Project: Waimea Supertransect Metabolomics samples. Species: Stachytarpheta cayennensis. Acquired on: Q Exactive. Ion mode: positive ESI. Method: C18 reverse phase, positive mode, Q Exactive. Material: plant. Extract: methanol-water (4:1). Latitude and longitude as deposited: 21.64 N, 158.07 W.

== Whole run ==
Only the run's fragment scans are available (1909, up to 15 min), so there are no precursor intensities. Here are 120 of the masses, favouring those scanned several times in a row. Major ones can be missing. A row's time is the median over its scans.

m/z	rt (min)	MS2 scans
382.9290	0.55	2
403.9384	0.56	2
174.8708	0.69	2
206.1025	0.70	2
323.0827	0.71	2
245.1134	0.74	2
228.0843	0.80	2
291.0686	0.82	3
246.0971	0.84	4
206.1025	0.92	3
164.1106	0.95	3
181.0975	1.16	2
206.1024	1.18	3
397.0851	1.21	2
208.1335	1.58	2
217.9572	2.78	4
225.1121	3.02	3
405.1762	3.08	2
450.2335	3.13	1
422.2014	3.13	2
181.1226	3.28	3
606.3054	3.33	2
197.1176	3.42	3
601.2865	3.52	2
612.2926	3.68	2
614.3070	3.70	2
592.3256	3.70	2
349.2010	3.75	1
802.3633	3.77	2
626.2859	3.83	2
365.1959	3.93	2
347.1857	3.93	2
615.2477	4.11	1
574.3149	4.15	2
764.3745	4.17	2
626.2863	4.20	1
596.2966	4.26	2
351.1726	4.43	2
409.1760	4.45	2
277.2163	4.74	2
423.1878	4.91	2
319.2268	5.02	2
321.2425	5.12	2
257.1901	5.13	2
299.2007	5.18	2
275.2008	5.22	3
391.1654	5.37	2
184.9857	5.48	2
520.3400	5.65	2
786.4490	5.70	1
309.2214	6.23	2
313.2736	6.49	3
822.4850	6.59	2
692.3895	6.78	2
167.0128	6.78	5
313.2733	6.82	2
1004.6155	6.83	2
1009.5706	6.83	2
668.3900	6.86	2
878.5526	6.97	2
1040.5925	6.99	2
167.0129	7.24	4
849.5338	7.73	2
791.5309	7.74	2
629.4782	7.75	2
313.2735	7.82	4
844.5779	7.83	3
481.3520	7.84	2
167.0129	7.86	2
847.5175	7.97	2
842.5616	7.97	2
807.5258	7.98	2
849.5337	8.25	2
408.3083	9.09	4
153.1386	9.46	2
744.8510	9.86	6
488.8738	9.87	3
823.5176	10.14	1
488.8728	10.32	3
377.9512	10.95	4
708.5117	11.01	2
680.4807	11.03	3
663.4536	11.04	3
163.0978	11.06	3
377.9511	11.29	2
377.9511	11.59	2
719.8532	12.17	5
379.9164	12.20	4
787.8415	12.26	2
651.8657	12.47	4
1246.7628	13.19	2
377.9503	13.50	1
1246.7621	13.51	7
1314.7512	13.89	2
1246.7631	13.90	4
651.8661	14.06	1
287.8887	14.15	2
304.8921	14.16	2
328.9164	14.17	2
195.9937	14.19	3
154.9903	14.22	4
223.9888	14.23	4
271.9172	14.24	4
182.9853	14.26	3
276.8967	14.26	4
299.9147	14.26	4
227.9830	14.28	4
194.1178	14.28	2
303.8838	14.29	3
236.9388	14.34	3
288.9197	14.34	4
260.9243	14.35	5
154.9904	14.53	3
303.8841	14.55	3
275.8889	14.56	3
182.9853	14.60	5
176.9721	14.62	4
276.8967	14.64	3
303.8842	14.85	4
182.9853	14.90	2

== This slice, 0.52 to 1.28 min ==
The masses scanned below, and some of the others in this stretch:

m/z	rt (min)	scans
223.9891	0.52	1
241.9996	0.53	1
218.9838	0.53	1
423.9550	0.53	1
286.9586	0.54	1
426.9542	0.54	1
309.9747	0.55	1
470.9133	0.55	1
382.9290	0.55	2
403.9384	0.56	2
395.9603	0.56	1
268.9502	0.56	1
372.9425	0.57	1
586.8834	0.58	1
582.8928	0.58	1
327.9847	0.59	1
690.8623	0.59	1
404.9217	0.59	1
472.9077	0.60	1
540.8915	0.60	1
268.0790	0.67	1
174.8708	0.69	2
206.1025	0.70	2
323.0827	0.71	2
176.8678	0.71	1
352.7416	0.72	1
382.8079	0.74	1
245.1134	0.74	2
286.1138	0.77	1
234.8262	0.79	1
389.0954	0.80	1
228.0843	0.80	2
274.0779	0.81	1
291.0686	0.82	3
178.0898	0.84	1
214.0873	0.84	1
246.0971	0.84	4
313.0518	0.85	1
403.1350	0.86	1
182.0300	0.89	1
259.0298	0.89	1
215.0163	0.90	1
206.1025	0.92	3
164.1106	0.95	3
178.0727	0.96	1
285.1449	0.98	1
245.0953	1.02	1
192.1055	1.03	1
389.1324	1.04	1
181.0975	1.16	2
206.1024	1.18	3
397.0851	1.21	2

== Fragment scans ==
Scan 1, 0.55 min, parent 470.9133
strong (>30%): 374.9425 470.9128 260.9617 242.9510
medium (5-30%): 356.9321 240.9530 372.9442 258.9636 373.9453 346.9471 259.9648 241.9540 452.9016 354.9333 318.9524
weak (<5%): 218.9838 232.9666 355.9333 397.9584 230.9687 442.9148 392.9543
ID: Likely inorganic or metal-containing ion.

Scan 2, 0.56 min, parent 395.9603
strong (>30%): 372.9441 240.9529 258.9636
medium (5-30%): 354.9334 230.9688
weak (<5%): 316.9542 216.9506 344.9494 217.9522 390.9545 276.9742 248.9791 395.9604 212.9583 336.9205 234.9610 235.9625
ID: Likely inorganic or metal-containing ion.

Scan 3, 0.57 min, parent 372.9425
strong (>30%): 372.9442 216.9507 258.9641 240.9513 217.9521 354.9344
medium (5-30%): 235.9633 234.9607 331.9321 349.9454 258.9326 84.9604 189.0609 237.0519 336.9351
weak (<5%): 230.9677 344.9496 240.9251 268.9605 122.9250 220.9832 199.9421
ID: Likely inorganic or metal-containing ion.

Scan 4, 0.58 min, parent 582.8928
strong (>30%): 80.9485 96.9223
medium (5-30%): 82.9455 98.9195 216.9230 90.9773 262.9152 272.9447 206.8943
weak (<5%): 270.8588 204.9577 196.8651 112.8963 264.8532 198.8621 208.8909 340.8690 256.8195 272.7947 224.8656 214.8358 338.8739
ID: Likely inorganic or metal-containing ion.

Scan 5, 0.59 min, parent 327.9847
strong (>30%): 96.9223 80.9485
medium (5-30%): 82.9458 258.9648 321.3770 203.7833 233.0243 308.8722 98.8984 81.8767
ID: Likely inorganic or metal-containing ion.

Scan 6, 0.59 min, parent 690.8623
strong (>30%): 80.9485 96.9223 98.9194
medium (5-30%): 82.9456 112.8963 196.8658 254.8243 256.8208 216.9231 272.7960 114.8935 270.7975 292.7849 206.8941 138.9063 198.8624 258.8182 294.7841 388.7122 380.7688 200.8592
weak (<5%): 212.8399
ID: Likely inorganic or metal-containing ion.

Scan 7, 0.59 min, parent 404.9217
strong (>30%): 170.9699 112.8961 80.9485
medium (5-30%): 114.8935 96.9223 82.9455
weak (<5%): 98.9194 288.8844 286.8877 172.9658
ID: Likely inorganic or metal-containing ion.

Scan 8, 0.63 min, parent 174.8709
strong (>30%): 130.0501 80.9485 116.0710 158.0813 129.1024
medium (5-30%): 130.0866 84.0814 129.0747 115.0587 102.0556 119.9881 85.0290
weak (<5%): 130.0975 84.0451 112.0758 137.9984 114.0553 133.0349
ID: No confident match or formula.

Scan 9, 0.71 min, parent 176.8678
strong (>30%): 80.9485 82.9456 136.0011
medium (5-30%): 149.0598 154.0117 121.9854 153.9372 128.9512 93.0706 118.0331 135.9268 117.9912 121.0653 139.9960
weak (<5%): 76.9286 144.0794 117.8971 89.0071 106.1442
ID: Likely inorganic or metal-containing ion.

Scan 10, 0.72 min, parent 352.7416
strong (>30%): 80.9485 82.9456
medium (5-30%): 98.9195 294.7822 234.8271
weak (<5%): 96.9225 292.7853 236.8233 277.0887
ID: Likely inorganic or metal-containing ion.

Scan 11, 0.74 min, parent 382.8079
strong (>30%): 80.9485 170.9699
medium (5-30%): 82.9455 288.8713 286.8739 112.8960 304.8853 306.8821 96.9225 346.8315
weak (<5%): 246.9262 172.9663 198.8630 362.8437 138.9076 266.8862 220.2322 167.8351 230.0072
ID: Likely inorganic or metal-containing ion.

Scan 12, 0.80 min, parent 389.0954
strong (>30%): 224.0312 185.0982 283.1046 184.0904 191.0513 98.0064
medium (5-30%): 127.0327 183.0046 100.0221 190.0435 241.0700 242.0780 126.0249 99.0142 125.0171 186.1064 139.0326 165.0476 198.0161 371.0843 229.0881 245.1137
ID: Tentative formulas, best first: C14H21N4O5S2+, score 0.19.

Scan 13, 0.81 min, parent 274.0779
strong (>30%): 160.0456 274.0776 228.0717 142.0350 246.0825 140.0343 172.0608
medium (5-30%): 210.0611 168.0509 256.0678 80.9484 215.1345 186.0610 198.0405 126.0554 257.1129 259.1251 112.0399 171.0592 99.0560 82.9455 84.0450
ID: Precursor loses H2O to 256.0678, C5H8O4 to 142.0350. By mass alone: 140.0343 C6H6NO3+.

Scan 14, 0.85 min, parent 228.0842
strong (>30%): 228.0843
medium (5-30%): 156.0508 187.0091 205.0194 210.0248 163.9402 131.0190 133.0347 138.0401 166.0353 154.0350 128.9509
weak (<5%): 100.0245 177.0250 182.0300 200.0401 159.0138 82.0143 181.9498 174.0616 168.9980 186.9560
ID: The ion is C8H15NNaO5+. A better scan would help confirm this.

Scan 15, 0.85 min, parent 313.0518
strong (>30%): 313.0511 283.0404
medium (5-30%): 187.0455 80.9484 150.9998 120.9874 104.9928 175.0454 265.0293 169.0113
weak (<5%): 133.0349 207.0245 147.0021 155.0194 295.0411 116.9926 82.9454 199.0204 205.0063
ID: Precursor loses H2O to 295.0411, C6H10O5 to 150.9998.

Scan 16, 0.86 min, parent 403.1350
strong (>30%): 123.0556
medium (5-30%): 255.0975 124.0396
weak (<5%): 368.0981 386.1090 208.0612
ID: Tentative composition C16H23N2O10+.
Fragment ions: 124.0396 = C6H6NO2+; 123.0556 = C6H7N2O+

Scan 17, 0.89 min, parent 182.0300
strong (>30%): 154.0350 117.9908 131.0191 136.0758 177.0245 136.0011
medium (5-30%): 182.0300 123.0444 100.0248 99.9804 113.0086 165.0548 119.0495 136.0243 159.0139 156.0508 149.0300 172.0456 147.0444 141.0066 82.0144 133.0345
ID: Precursor loses CO to 154.0350, CH2O2 to 136.0243.

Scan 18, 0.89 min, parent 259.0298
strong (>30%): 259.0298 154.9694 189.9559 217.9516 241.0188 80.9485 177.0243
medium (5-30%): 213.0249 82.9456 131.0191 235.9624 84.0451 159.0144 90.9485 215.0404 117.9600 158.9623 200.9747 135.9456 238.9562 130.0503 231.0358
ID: Precursor loses CO to 231.0358, CO2 to 215.0404, CH2O2 to 213.0249.

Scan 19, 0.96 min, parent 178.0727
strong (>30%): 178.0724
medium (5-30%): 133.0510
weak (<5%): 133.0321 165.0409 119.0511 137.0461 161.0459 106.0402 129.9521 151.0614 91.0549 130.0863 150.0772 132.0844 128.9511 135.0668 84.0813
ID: C7H8N5O+; most likely C7H7N5O as [M+H]+. No structure assigned.
Candidates for C7H7N5O [M+H]+, with the chance of each: 2-Amino-4-hydroxypteridine, Cc1cnc2[nH]c(=N)nc(O)c2n1 (0.10); 2-(methylamino)-1H-pteridin-4-one, CNc1nc(=O)c2nccnc2[nH]1 (0.05); none of these (0.85)
Fragment ions: 178.0724 = precursor; 161.0459 = C7H5N4O+ (loss of NH3); 151.0614 = C6H7N4O+ (loss of HCN); 150.0772 = C6H8N5+ (loss of CO); 137.0461 = C5H5N4O+ (loss of C2H3N); 133.0510 = C6H5N4+ (loss of CH3NO); 106.0402 = C5H4N3+ (loss of C2H4N2O)

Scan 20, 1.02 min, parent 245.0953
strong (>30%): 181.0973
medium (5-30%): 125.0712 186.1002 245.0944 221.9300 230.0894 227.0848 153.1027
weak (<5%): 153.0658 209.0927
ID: [M+H]+ of C10H16N2O3S; a weak lead is Cyclo(L-Pro-OMet), C[S+]([O-])CCC1NC(=O)C2CCCN2C1=O or something close to it. Class: Carboxylic acids and derivatives.
Fragment ions: 245.0944 = precursor; 227.0848 = C10H15N2O2S+ (loss of H2O); 181.0973 = C9H13N2O2+ (loss of CH4OS); 153.1027 = C8H13N2O+ (loss of C2H4O2S); 125.0712 = C6H9N2O+

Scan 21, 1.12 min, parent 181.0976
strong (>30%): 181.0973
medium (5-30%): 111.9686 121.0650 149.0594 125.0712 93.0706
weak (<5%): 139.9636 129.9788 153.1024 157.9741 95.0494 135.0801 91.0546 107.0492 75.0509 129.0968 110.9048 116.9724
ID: Tentative composition C9H13N2O2+. Another ion of the same compound would help confirm this.

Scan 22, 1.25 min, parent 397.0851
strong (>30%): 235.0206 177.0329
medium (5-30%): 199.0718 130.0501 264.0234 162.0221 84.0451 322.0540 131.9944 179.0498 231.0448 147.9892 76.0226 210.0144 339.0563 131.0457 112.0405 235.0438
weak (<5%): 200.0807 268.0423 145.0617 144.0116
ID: Precursor loses C2H5NO2 to 322.0540. By mass alone: 130.0501 C5H8NO3+, 84.0451 C4H6NO+.

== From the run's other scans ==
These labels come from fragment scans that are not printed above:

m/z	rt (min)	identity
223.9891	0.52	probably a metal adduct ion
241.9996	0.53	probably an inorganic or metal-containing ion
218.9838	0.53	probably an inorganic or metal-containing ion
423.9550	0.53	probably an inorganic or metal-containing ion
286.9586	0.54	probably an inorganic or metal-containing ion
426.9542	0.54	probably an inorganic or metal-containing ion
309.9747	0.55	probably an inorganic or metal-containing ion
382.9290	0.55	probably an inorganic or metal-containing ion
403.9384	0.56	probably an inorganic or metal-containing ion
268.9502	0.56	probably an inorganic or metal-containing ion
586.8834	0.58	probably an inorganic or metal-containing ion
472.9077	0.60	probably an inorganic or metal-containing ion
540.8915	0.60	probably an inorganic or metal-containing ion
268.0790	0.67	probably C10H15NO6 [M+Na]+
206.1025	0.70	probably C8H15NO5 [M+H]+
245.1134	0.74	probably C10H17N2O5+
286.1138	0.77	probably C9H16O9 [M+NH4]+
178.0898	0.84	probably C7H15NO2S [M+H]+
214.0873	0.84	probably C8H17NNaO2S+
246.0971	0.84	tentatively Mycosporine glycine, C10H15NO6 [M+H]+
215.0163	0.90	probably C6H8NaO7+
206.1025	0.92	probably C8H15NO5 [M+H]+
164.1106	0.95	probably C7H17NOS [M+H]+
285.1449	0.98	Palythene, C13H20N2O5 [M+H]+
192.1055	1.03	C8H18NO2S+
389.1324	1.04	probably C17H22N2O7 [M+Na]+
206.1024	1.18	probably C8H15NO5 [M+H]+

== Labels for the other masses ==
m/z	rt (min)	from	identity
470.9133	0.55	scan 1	probably an inorganic or metal-containing ion
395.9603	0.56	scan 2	probably an inorganic or metal-containing ion
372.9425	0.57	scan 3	probably an inorganic or metal-containing ion
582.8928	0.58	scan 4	probably an inorganic or metal-containing ion
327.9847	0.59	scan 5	probably an inorganic or metal-containing ion
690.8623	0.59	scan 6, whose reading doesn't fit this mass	unknown
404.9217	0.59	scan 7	probably an inorganic or metal-containing ion
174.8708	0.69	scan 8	unknown
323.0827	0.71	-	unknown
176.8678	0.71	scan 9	probably an inorganic or metal-containing ion
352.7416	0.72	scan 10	probably an inorganic or metal-containing ion
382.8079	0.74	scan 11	probably an inorganic or metal-containing ion
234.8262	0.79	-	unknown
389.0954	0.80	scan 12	unknown
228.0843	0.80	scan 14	probably C8H15NNaO5+
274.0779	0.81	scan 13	unknown
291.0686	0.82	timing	probably [M+Na]+ of the molecule that gives 286.1138 (C9H16O9)
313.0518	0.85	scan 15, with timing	probably [M+2Na-H]+ of the molecule that gives 286.1138 (C9H16O9)
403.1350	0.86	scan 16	tentatively C16H23N2O10+
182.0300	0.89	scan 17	unknown
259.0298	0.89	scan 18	unknown
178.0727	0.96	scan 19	probably C7H7N5O [M+H]+
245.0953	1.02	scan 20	tentatively Cyclo(L-Pro-OMet) or an isomer, C10H16N2O3S [M+H]+
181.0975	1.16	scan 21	tentatively C9H13N2O2+
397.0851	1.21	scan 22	unknown

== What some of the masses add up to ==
- At 0.77 min, 3 masses probably come from one molecule, C9H16O9: 286.1138 [M+NH4]+, 291.0686 [M+Na]+ and 313.0518 [M+2Na-H]+.